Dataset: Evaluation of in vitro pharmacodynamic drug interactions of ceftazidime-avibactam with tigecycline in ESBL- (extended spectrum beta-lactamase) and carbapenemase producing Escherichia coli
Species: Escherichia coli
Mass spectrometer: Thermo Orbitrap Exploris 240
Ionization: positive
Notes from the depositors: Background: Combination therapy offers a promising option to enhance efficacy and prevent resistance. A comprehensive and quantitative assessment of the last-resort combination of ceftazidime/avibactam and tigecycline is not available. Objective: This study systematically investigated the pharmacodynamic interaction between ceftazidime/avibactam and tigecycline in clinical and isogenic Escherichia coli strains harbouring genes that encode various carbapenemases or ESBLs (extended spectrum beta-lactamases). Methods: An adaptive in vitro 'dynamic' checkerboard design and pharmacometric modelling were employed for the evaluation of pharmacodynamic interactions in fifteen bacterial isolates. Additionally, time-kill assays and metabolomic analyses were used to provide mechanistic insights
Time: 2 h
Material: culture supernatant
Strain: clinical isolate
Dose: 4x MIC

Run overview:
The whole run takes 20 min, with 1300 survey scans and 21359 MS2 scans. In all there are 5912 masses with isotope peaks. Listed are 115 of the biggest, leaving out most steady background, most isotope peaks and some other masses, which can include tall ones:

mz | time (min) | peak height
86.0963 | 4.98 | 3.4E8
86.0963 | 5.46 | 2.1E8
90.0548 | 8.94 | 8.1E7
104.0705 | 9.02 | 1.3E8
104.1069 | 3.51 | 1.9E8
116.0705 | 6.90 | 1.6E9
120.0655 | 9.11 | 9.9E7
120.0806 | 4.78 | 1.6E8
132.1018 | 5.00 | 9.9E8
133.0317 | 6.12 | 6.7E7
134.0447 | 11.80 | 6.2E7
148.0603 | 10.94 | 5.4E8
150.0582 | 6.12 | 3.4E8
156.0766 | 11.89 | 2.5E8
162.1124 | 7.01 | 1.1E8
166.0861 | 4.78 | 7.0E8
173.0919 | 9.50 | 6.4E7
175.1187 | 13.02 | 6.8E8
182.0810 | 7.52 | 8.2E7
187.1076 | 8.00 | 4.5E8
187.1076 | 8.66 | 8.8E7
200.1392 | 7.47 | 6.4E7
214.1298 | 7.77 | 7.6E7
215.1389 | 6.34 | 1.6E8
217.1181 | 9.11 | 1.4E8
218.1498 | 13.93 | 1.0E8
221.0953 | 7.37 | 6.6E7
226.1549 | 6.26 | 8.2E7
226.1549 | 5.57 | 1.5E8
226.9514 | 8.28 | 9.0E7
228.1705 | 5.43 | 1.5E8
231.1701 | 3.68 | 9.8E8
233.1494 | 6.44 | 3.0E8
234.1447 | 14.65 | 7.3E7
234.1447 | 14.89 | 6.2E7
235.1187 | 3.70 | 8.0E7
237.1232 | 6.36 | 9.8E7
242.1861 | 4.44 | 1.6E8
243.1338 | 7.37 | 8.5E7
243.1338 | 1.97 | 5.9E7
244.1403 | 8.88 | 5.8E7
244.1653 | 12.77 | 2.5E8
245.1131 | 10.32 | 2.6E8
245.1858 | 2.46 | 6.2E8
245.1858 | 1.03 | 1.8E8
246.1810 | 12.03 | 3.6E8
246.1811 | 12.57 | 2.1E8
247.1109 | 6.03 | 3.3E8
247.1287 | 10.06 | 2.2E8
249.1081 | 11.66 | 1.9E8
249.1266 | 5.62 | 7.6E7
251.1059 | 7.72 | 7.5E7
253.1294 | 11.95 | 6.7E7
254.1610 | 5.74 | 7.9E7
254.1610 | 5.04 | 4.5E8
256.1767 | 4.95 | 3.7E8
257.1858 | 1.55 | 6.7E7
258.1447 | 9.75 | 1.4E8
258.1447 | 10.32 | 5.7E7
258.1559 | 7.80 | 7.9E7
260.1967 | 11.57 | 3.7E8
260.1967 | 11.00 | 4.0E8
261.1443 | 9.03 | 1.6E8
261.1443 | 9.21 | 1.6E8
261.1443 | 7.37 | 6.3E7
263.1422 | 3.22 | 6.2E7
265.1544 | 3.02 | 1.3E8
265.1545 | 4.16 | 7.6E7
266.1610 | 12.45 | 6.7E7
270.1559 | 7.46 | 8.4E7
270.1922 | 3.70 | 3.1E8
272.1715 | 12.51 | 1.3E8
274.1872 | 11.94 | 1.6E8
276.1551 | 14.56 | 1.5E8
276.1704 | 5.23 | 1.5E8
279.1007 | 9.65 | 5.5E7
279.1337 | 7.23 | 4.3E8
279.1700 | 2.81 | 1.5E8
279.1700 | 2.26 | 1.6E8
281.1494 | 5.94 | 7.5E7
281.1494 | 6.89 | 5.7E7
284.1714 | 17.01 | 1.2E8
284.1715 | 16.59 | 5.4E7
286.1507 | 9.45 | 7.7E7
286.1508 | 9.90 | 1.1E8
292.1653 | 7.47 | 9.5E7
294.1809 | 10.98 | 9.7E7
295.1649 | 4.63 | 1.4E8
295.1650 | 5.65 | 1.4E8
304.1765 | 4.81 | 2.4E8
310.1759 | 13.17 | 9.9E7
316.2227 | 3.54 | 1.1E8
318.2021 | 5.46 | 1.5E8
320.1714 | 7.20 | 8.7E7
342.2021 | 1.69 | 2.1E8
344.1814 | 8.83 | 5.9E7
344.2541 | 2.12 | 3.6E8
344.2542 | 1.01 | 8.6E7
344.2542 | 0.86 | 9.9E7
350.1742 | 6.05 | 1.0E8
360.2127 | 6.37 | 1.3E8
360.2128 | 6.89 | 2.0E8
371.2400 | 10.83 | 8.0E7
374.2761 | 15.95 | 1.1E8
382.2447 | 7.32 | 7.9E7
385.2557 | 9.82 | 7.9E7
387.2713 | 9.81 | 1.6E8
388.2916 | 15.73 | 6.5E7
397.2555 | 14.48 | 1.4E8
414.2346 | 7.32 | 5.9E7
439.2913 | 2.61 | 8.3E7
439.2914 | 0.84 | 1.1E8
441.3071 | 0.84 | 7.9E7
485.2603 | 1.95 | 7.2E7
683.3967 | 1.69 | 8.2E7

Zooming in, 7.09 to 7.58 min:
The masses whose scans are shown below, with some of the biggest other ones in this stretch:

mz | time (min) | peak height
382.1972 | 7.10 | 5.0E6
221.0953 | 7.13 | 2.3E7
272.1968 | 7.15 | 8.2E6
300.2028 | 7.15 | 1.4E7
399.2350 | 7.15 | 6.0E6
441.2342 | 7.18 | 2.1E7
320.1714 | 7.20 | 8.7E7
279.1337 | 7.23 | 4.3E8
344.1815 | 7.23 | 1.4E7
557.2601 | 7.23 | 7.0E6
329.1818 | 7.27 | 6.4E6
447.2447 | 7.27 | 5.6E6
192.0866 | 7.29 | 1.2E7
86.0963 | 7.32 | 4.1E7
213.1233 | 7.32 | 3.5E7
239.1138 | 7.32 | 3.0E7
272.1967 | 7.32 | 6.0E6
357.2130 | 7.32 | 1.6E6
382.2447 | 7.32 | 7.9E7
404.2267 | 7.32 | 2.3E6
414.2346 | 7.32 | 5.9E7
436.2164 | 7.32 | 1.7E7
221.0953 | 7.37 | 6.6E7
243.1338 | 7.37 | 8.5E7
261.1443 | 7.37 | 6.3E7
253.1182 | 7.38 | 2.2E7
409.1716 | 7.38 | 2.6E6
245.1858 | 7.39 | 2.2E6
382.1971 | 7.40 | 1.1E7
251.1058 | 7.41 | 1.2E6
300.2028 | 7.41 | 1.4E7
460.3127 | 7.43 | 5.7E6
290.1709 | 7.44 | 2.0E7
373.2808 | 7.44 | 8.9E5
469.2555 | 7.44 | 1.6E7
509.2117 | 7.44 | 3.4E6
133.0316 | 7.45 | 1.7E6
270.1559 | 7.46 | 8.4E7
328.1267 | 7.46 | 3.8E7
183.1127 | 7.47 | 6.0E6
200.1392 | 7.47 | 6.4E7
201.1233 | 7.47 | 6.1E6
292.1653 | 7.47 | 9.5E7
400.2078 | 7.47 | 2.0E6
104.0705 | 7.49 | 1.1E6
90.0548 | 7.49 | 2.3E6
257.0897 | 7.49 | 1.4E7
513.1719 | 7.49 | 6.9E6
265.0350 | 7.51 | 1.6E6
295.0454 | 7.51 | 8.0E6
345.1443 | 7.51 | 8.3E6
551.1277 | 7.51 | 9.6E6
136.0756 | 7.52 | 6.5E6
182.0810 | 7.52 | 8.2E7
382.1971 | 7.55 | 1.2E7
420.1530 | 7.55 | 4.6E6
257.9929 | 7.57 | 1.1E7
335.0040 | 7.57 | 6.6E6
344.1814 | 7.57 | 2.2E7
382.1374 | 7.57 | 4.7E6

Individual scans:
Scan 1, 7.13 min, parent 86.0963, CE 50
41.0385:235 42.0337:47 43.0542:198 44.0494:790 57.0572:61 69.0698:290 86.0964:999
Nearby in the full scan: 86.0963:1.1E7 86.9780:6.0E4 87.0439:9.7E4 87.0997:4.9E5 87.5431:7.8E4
The ion is C5H12N+. May be an in-source fragment. Estimated probability 1.00.
Peak formulas, by exact mass: 86.0964 C5H12N+ (precursor); 69.0698 C5H9+ (loss of NH3); 44.0494 C2H6N+ (loss of C3H6); 43.0542 C3H7+ (loss of C2H5N); 42.0337 C2H4N+ (loss of C3H8); 41.0385 C3H5+ (loss of C2H7N)

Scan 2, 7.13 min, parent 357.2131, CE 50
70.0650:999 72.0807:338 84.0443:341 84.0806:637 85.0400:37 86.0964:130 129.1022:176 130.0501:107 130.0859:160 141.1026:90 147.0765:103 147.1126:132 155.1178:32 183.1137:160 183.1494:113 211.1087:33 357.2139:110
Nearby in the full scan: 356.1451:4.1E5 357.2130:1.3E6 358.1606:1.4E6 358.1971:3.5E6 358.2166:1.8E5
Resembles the [M+H]+ spectrum of PyroGlu-Pro-Lys (NCCCCC(NC(=O)C1CCCN1C(=O)C1CCC(=O)N1)C(=O)O, m/z 355.1976); the precursor differs by +H2. Formula C16H28N4O5, [M+H]+. Most simply two more hydrogens (a reduced form), position undetermined. The scaffold is a hypothesis.
Peak formulas, by exact mass: 357.2139 C16H29N4O5+ (precursor); 183.1137 C9H15N2O2+ (loss of C7H14N2O3); 147.1126 C6H15N2O2+; 130.0859 C6H12NO2+; 129.1022 C6H13N2O+; 86.0964 C5H12N+; 84.0806 C5H10N+; 84.0443 C4H6NO+; 72.0807 C4H10N+; 70.0650 C4H8N+

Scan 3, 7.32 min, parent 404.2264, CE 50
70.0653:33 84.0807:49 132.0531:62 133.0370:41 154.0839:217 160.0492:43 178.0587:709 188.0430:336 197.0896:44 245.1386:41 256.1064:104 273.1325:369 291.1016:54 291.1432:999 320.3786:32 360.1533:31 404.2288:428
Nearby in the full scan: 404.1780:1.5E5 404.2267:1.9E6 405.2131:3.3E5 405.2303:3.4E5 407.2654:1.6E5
[M+Na]+ of C18H31N5O4; a weak lead is CCC(C)C(NC(=O)C(Cc1cnc[nH]1)NC(=O)C(N)CC(C)C)C(=O)O or something close to it. Estimated probability 0.51. Class: Polypeptides.
Peak formulas, by exact mass: 404.2288 C18H31N5NaO4+ (precursor); 291.1432 C12H20N4NaO3+ (loss of C6H11NO); 273.1325 C12H18N4NaO2+ (loss of C6H13NO2); 256.1064 C12H15N3NaO2+ (loss of C6H16N2O2); 197.0896 C7H14N2NaO3+; 188.0430 C7H7N3NaO2+; 178.0587 C6H9N3NaO2+; 154.0839 C6H13NNaO2+; 133.0370 C5H6N2NaO+; 132.0531 C5H7N3Na+; 84.0807 C5H10N+

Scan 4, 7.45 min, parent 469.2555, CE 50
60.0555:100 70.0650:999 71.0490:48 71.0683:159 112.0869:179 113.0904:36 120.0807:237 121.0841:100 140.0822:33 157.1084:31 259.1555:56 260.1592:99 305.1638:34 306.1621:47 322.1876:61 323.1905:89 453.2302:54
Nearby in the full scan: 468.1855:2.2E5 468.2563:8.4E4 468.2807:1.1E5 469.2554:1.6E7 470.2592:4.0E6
[M+H]+ of C24H32N6O4; probably Arg-Phe-Phe, NC(N)=NCCCC(N)C(=O)NC(Cc1ccccc1)C(=O)NC(Cc1ccccc1)C(=O)O or a near isomer. Estimated probability 0.74. Class: Polypeptides.
Peak formulas, by exact mass: 322.1876 C15H24N5O3+ (loss of C9H9NO); 259.1555 C14H19N4O+; 120.0807 C8H10N+; 112.0869 C5H10N3+; 71.0490 C4H7O+; 70.0650 C4H8N+

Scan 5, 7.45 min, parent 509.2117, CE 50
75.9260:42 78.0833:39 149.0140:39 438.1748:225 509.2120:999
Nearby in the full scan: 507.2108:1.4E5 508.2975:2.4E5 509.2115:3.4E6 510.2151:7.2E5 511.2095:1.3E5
Best ion formula, uncertain: C23H30N6NaO6+. This scan alone may not settle the call. Estimated probability 0.71.
Peak formulas, by exact mass: 509.2120 C23H30N6NaO6+ (precursor); 438.1748 C20H25N5NaO5+ (loss of C3H5NO)

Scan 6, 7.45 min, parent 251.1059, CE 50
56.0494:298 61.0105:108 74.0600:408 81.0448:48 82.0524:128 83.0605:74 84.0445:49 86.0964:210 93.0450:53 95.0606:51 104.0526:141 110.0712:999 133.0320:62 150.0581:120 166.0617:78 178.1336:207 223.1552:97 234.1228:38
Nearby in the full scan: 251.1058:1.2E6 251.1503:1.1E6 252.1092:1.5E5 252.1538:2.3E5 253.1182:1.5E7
[M+H]+ of C9H18N2O4S; probably Thr-Met, CSCCC(NC(=O)C(N)C(C)O)C(=O)O or a near isomer. Estimated probability 0.73. Class: Carboxylic acids and derivatives.
Peak formulas, by exact mass: 150.0581 C5H12NO2S+ (loss of C4H7NO2); 133.0320 C5H9O2S+ (loss of C4H10N2O2); 104.0526 C4H10NS+ (loss of C5H9NO4); 95.0606 C5H7N2+; 93.0450 C5H5N2+; 86.0964 C5H12N+ (loss of C4H7NO4S); 84.0445 C4H6NO+ (loss of C5H13NO3S); 83.0605 C4H7N2+ (loss of C5H12O4S); 81.0448 C4H5N2+; 74.0600 C3H8NO+ (loss of C6H11NO3S); 61.0105 C2H5S+ (loss of C7H14N2O4); 56.0494 C3H6N+ (loss of C6H13NO4S)

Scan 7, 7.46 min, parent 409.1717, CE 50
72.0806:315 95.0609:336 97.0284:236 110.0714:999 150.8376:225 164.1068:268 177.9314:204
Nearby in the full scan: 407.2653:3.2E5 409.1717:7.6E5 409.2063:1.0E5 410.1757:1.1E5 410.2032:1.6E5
Low-mass fragments fit 164.1068 C10H14NO+, 110.0714 C5H8N3+, 97.0284 C5H5O2+, 72.0806 C4H10N+. Commonly read as 110.0714 (histidine immonium), though other structures fit.

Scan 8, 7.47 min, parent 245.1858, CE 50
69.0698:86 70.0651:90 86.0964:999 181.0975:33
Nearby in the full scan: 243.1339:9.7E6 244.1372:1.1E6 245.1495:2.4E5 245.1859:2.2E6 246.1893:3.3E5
[M+H]+ of C12H24N2O3; a weak lead is H-Leu-Ile-OH, CCC(C)C(NC(=O)C(N)CC(C)C)C(=O)O or something close to it. Estimated probability 0.57. Class: Carboxylic acids and derivatives.
Peak formulas, by exact mass: 86.0964 C5H12N+ (loss of C7H13NO3); 70.0651 C4H8N+ (loss of C8H17NO3); 69.0698 C5H9+ (loss of C7H16N2O3)

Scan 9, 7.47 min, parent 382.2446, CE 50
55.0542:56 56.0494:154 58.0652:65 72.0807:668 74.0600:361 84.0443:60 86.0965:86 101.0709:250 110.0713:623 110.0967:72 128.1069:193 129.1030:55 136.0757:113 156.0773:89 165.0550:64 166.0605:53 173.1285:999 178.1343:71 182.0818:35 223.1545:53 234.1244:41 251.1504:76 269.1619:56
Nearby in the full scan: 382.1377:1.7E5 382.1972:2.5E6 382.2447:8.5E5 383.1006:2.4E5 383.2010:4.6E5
Appears at about the same time as scan 3, and together they fit one molecule, C18H31N5O4, as [M+Na]+ there and [M+H]+ here. Without that clue: [M+H]+ of C18H31N5O4; a weak lead is CCC(C)C(N)C(=O)NC(Cc1cnc[nH]1)C(=O)NC(CC(C)C)C(=O)O or something close to it. Estimated probability 0.51. Class: Polypeptides. The spectrum may be mixed.
Peak formulas, by exact mass: 251.1504 C12H19N4O2+ (loss of C6H13NO2); 234.1244 C12H16N3O2+ (loss of C6H16N2O2); 223.1545 C11H19N4O+ (loss of C7H13NO3); 178.1343 C10H16N3+; 173.1285 C8H17N2O2+; 166.0605 C7H8N3O2+; 165.0550 C9H9O3+; 156.0773 C6H10N3O2+; 136.0757 C8H10NO+; 129.1030 C6H13N2O+; 128.1069 C7H14NO+; 110.0967 C7H12N+; 110.0713 C5H8N3+; 101.0709 C4H9N2O+; 86.0965 C5H12N+; 84.0443 C4H6NO+; 74.0600 C3H8NO+; 72.0807 C4H10N+; 58.0652 C3H8N+; 56.0494 C3H6N+; 55.0542 C4H7+

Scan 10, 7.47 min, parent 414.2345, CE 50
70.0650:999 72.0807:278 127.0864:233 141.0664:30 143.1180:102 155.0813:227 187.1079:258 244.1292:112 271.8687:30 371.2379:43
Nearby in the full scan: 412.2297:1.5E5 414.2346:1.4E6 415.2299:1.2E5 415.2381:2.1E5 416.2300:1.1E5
[M+H]+ of C18H31N5O6; a weak lead is CC(N)C(=O)NC(C(=O)NCC(=O)N1CCCC1C(=O)NC(C)C(=O)O)C(C)C or something close to it. Estimated probability 0.51. Class: Polypeptides.
Chance of each structure for C18H31N5O6 [M+H]+: 0.39 CC(N)C(=O)NC(C(=O)NCC(=O)N1CCCC1C(=O)NC(C)C(=O)O)C(C)C; 0.03 CC(NC(=O)C1CCCN1C(=O)CNC(=O)C(C)NC(=O)C(N)C(C)C)C(=O)O (in silico); 0.58 other
Peak formulas, by exact mass: 244.1292 C10H18N3O4+ (loss of C8H14N2O2); 187.1079 C8H15N2O3+; 155.0813 C7H11N2O2+; 143.1180 C7H15N2O+; 127.0864 C6H11N2O+; 72.0807 C4H10N+; 70.0650 C4H8N+

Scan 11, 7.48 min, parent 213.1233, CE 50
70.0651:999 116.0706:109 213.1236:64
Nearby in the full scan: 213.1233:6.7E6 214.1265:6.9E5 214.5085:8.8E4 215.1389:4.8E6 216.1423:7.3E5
[M+H]+ of C10H16N2O3; a weak lead is Pro-Pro, O=C(O)C1CCCN1C(=O)C1CCCN1 or something close to it. Estimated probability 0.60. Class: Carboxylic acids and derivatives.
Peak formulas, by exact mass: 213.1236 C10H17N2O3+ (precursor); 116.0706 C5H10NO2+ (loss of C5H7NO); 70.0651 C4H8N+ (loss of C6H9NO3)

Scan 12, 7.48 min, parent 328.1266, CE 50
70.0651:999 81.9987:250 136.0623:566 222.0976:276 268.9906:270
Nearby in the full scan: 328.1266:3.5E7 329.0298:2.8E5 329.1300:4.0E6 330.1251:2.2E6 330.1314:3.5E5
Ion C12H23KN3O5+, likely [M+K]+ of C12H23N3O5; structure open. This ion alone may not settle the call. Estimated probability 0.83.
Peak formulas, by exact mass: 136.0623 C7H8N2O+•; 70.0651 C4H8N+

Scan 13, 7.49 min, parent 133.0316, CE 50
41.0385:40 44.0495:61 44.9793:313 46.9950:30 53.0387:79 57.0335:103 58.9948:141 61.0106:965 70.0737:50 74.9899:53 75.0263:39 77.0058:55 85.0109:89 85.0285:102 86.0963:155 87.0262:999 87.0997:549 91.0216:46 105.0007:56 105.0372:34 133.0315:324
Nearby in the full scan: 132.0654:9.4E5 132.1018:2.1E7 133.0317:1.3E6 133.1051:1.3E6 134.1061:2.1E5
Losses from the precursor: CH2O2 to 87.0262. Low-mass fragments fit 85.0285 C4H5O2+, 57.0335 C3H5O+, 53.0387 C4H5+. The spectrum may be mixed.

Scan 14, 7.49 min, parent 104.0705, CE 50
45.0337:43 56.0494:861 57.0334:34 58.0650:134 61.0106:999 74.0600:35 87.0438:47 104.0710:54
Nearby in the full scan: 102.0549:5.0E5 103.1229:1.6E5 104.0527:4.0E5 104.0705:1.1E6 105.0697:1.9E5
Ion C4H10NO2+, likely [M+H]+ of C4H9NO2; structure open. Much of the strong signal is not assigned to this ion.

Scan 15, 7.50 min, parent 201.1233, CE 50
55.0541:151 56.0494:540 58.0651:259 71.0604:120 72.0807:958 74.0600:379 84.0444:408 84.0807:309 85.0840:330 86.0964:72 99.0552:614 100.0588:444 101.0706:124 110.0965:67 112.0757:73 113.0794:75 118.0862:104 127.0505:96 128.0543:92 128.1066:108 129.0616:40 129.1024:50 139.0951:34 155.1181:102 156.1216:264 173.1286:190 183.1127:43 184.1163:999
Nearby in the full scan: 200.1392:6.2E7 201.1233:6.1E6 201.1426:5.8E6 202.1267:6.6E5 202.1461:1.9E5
The ion is C9H17N2O3+. Estimated probability 1.00. The spectrum may be mixed.
Chance of each structure for C9H16N2O3 [M+H]+: 0.15 3-[(1R)-1-hydroxyethyl]-6-propan-2-ylpiperazine-2,5-dione, CC(C)C1NC(=O)C(C(C)O)NC1=O; 0.85 other
Peak formulas, by exact mass: 183.1127 C9H15N2O2+ (loss of H2O); 173.1286 C8H17N2O2+ (loss of CO); 155.1181 C8H15N2O+ (loss of CH2O2); 129.1024 C6H13N2O+ (loss of C3H4O2); 128.1066 C7H14NO+ (loss of C2H3NO2); 127.0505 C5H7N2O2+ (loss of C4H10O); 118.0862 C5H12NO2+ (loss of C4H5NO); 112.0757 C6H10NO+ (loss of C3H7NO2); 110.0965 C7H12N+ (loss of C2H5NO3); 101.0706 C4H9N2O+ (loss of C5H8O2); 99.0552 C4H7N2O+ (loss of C5H10O2); 86.0964 C5H12N+ (loss of C4H5NO3); 84.0807 C5H10N+ (loss of C4H7NO3); 84.0444 C4H6NO+ (loss of C5H11NO2); 74.0600 C3H8NO+ (loss of C6H9NO2); 72.0807 C4H10N+ (loss of C5H7NO3); 71.0604 C3H7N2+ (loss of C6H10O3); 58.0651 C3H8N+ (loss of C6H9NO3); 56.0494 C3H6N+ (loss of C6H11NO3); 55.0541 C4H7+ (loss of C5H10N2O3)

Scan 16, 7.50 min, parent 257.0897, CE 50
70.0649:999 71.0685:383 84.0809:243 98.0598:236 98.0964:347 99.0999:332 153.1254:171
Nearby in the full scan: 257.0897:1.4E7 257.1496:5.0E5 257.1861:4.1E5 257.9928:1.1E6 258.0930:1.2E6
Ion C9H18KN2O4+, likely [M+K]+ of C9H18N2O4; structure open. Estimated probability 0.87. Class: Carboxylic acids and derivatives. This ion alone may not settle the call.
Peak formulas, by exact mass: 98.0964 C6H12N+ (loss of C3H6KNO4); 98.0598 C5H8NO+ (loss of C4H10KNO3); 84.0809 C5H10N+ (loss of C4H8KNO4); 70.0649 C4H8N+ (loss of C5H10KNO4)

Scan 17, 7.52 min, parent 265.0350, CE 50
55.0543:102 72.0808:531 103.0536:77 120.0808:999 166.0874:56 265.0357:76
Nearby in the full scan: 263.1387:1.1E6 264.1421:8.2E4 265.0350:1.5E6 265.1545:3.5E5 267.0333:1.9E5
Low-mass fragments fit 55.0543 C4H7+.

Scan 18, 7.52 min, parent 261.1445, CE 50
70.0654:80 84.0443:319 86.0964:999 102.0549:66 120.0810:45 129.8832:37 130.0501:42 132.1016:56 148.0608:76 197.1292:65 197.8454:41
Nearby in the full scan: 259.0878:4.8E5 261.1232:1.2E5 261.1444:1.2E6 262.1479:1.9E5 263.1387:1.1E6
[M+H]+ of C11H20N2O5; probably Leu-Glu, CC(C)CC(N)C(=O)NC(CCC(=O)O)C(=O)O or a near isomer. Estimated probability 0.87. Class: Carboxylic acids and derivatives.
Peak formulas, by exact mass: 197.1292 C10H17N2O2+ (loss of CH2O2 + H2O); 148.0608 C5H10NO4+ (loss of C6H11NO); 132.1016 C6H14NO2+ (loss of C5H7NO3); 130.0501 C5H8NO3+ (loss of C6H13NO2); 120.0810 C8H10N+; 102.0549 C4H8NO2+ (loss of C7H13NO3); 86.0964 C5H12N+ (loss of C6H9NO5); 84.0443 C4H6NO+ (loss of C7H15NO4); 70.0654 C4H8N+ (loss of C7H13NO5)

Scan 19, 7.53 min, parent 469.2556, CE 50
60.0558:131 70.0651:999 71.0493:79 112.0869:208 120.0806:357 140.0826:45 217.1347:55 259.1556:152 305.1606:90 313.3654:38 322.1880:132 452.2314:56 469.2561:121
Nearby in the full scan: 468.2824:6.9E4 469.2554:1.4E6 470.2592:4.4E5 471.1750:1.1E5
[M+H]+ of C24H32N6O4; probably Arg-Phe-Phe, NC(N)=NCCCC(N)C(=O)NC(Cc1ccccc1)C(=O)NC(Cc1ccccc1)C(=O)O or a near isomer. Estimated probability 0.70. Class: Polypeptides.
Peak formulas, by exact mass: 469.2561 C24H33N6O4+ (precursor); 322.1880 C15H24N5O3+ (loss of C9H9NO); 305.1606 C15H21N4O3+ (loss of C9H12N2O); 259.1556 C14H19N4O+; 140.0826 C6H10N3O+; 120.0806 C8H10N+; 112.0869 C5H10N3+; 71.0493 C4H7O+; 70.0651 C4H8N+

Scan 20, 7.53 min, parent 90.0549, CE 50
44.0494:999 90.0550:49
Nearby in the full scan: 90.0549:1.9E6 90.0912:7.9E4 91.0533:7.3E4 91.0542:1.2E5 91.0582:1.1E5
[M+H]+ of C3H7NO2; best candidate, uncertain: Alanine, CC(N)C(=O)O. Estimated probability 0.51. Class: Carboxylic acids and derivatives.
Chance of each structure for C3H7NO2 [M+H]+: 0.51 Alanine, CC(N)C(=O)O; 0.13 Sarcosine, CNCC(=O)O; 0.36 other
Peak formulas, by exact mass: 90.0550 C3H8NO2+ (precursor); 44.0494 C2H6N+ (loss of CH2O2)

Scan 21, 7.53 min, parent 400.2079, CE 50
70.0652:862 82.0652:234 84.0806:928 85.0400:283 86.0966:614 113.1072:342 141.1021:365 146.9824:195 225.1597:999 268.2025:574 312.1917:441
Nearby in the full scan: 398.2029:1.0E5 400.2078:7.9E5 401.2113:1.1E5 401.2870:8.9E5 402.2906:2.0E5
Best ion formula, uncertain: C18H30N3O7+. This ion alone may not settle the call. Estimated probability 0.75.
Peak formulas, by exact mass: 312.1917 C15H26N3O4+ (loss of C3H4O3); 268.2025 C14H26N3O2+ (loss of C4H4O5); 225.1597 C12H21N2O2+ (loss of C6H9NO5); 141.1021 C7H13N2O+; 113.1072 C6H13N2+; 86.0966 C5H12N+; 85.0400 C3H5N2O+; 84.0806 C5H10N+; 82.0652 C5H8N+; 70.0652 C4H8N+

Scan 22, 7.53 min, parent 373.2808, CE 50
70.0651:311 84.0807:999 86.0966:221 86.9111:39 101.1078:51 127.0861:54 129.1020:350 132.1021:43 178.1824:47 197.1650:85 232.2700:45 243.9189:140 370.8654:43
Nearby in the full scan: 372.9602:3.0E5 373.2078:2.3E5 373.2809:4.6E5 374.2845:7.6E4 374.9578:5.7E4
[M+H]+ of C18H36N4O4; a weak lead is Leu-Lys-Leu, CC(C)CC(N)C(=O)NC(CCCCN)C(=O)NC(CC(C)C)C(=O)O or something close to it. Estimated probability 0.52. Class: Polypeptides. The spectrum may be mixed.
Peak formulas, by exact mass: 197.1650 C11H21N2O+ (loss of C7H16N2O3); 132.1021 C6H14NO2+; 129.1020 C6H13N2O+; 127.0861 C6H11N2O+; 101.1078 C5H13N2+; 86.0966 C5H12N+; 84.0807 C5H10N+; 70.0651 C4H8N+

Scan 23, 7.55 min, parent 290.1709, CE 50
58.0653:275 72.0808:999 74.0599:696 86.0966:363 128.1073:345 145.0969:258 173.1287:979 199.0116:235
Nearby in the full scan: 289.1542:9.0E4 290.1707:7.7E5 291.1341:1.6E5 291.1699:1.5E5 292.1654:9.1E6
Comes out with scan 12, and the two masses fit one molecule, C12H23N3O5, as [M+K]+ there and [M+H]+ here. [M+H]+ of C12H23N3O5; a weak lead is Thr-Val-Ala, CC(NC(=O)C(NC(=O)C(N)C(C)O)C(C)C)C(=O)O or something close to it. Estimated probability 0.58.
Peak formulas, by exact mass: 173.1287 C8H17N2O2+ (loss of C4H7NO3); 145.0969 C6H13N2O2+ (loss of C6H11NO3); 128.1073 C7H14NO+ (loss of C5H10N2O4); 86.0966 C5H12N+; 74.0599 C3H8NO+; 72.0808 C4H10N+; 58.0653 C3H8N+

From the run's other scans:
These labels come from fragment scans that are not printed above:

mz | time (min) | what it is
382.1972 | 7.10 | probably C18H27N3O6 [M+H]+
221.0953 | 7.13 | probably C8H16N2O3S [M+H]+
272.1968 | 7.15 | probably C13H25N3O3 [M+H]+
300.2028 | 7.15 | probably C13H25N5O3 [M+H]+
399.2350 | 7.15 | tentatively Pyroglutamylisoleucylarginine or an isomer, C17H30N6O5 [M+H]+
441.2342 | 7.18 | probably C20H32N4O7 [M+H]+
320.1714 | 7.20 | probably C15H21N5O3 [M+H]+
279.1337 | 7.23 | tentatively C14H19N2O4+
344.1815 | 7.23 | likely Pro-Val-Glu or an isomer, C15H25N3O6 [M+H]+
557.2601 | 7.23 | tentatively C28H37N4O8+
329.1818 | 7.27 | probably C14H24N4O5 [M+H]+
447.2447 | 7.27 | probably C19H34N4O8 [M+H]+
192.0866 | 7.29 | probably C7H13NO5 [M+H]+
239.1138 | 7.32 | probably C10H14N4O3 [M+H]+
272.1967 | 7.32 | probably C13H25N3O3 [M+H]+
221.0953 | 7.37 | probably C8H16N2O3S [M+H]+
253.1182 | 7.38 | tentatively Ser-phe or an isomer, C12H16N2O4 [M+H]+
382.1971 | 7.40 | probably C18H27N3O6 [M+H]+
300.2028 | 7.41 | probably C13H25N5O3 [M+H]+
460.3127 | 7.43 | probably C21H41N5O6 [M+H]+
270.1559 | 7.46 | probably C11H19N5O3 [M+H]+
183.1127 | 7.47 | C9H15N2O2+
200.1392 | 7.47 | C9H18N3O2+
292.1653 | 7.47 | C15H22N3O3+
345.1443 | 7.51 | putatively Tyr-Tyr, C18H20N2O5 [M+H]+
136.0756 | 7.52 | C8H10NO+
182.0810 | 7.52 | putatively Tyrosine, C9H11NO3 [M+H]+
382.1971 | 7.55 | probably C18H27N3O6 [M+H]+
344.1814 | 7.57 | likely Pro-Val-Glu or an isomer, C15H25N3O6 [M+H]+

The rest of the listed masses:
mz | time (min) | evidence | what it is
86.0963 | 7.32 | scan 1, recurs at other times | C5H12N+ (perhaps background, or a peak's tail)
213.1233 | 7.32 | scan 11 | tentatively Pro-Pro or an isomer, C10H16N2O3 [M+H]+
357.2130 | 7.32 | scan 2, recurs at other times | probably C16H28N4O5 [M+H]+ (perhaps background, or a peak's tail)
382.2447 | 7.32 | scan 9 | tentatively CCC(C)C(N)C(=O)NC(Cc1cnc[nH]1)C(=O)NC(CC(C)C)C(=O)O or an isomer, C18H31N5O4 [M+H]+ (the spectrum may be mixed)
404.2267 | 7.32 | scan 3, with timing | tentatively CCC(C)C(NC(=O)C(Cc1cnc[nH]1)NC(=O)C(N)CC(C)C)C(=O)O or an isomer, C18H31N5O4 [M+Na]+, though it may just be [M+Na]+ of the molecule that gives 382.2447 (C18H31N5O4)
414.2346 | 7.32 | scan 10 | tentatively CC(N)C(=O)NC(C(=O)NCC(=O)N1CCCC1C(=O)NC(C)C(=O)O)C(C)C or an isomer, C18H31N5O6 [M+H]+
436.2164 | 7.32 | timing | probably [M+Na]+ of the molecule that gives 414.2346 (C18H31N5O6)
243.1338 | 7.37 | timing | probably [M+H-H2O]+ of the molecule that gives 261.1443 (likely Leu-Glu or an isomer)
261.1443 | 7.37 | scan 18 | likely Leu-Glu or an isomer, C11H20N2O5 [M+H]+
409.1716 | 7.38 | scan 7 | not assigned
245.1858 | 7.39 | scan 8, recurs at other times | tentatively H-Leu-Ile-OH or an isomer, C12H24N2O3 [M+H]+ (perhaps background, or a peak's tail)
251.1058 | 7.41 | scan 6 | likely Thr-Met or an isomer, C9H18N2O4S [M+H]+
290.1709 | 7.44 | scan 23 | tentatively Thr-Val-Ala or an isomer, C12H23N3O5 [M+H]+
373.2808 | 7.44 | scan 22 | tentatively Leu-Lys-Leu or an isomer, C18H36N4O4 [M+H]+ (the spectrum may be mixed)
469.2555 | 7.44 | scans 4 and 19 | likely Arg-Phe-Phe or an isomer, C24H32N6O4 [M+H]+
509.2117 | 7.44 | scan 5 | tentatively C23H30N6NaO6+
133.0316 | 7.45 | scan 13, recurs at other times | not assigned (perhaps background, or a peak's tail)
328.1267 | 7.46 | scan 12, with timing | probably [M+K]+ of the molecule that gives 290.1709 (tentatively Thr-Val-Ala or an isomer)
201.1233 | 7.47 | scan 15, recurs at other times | C9H17N2O3+ (the spectrum may be mixed) (perhaps background, or a peak's tail)
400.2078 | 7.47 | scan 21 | tentatively C18H30N3O7+
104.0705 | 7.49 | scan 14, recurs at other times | probably C4H9NO2 [M+H]+ (the spectrum may be mixed) (perhaps background, or a peak's tail)
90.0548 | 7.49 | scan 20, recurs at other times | tentatively Alanine, C3H7NO2 [M+H]+ (perhaps background, or a peak's tail)
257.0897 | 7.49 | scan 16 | probably C9H18N2O4 [M+K]+
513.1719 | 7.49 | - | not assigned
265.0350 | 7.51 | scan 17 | not assigned
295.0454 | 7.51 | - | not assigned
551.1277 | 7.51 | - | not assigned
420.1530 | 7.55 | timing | probably [M+K]+ of the molecule that gives 382.1971 (C18H27N3O6)
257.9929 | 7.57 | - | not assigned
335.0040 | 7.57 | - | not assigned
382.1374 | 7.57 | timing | probably [M+K]+ of the molecule that gives 344.1814 (likely Pro-Val-Glu or an isomer)

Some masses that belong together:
- At 7.32 min, 2 masses probably come from one molecule, tentatively CC(N)C(=O)NC(C(=O)NCC(=O)N1CCCC1C(=O)NC(C)C(=O)O)C(C)C or an isomer (C18H31N5O6): 414.2346 [M+H]+ and 436.2164 [M+Na]+.
- At 7.37 min, 2 masses probably come from one molecule, likely Leu-Glu or an isomer (C11H20N2O5): 261.1443 [M+H]+ and 243.1338 [M+H-H2O]+.
- At 7.44 min, 2 masses probably come from one molecule, tentatively Thr-Val-Ala or an isomer (C12H23N3O5): 290.1709 [M+H]+ and 328.1267 [M+K]+.
- At 7.55 min, 2 masses probably come from one molecule, C18H27N3O6: 382.1971 [M+H]+ and 420.1530 [M+K]+.
- At 7.57 min, 2 masses probably come from one molecule, likely Pro-Val-Glu or an isomer (C15H25N3O6): 344.1814 [M+H]+ and 382.1374 [M+K]+.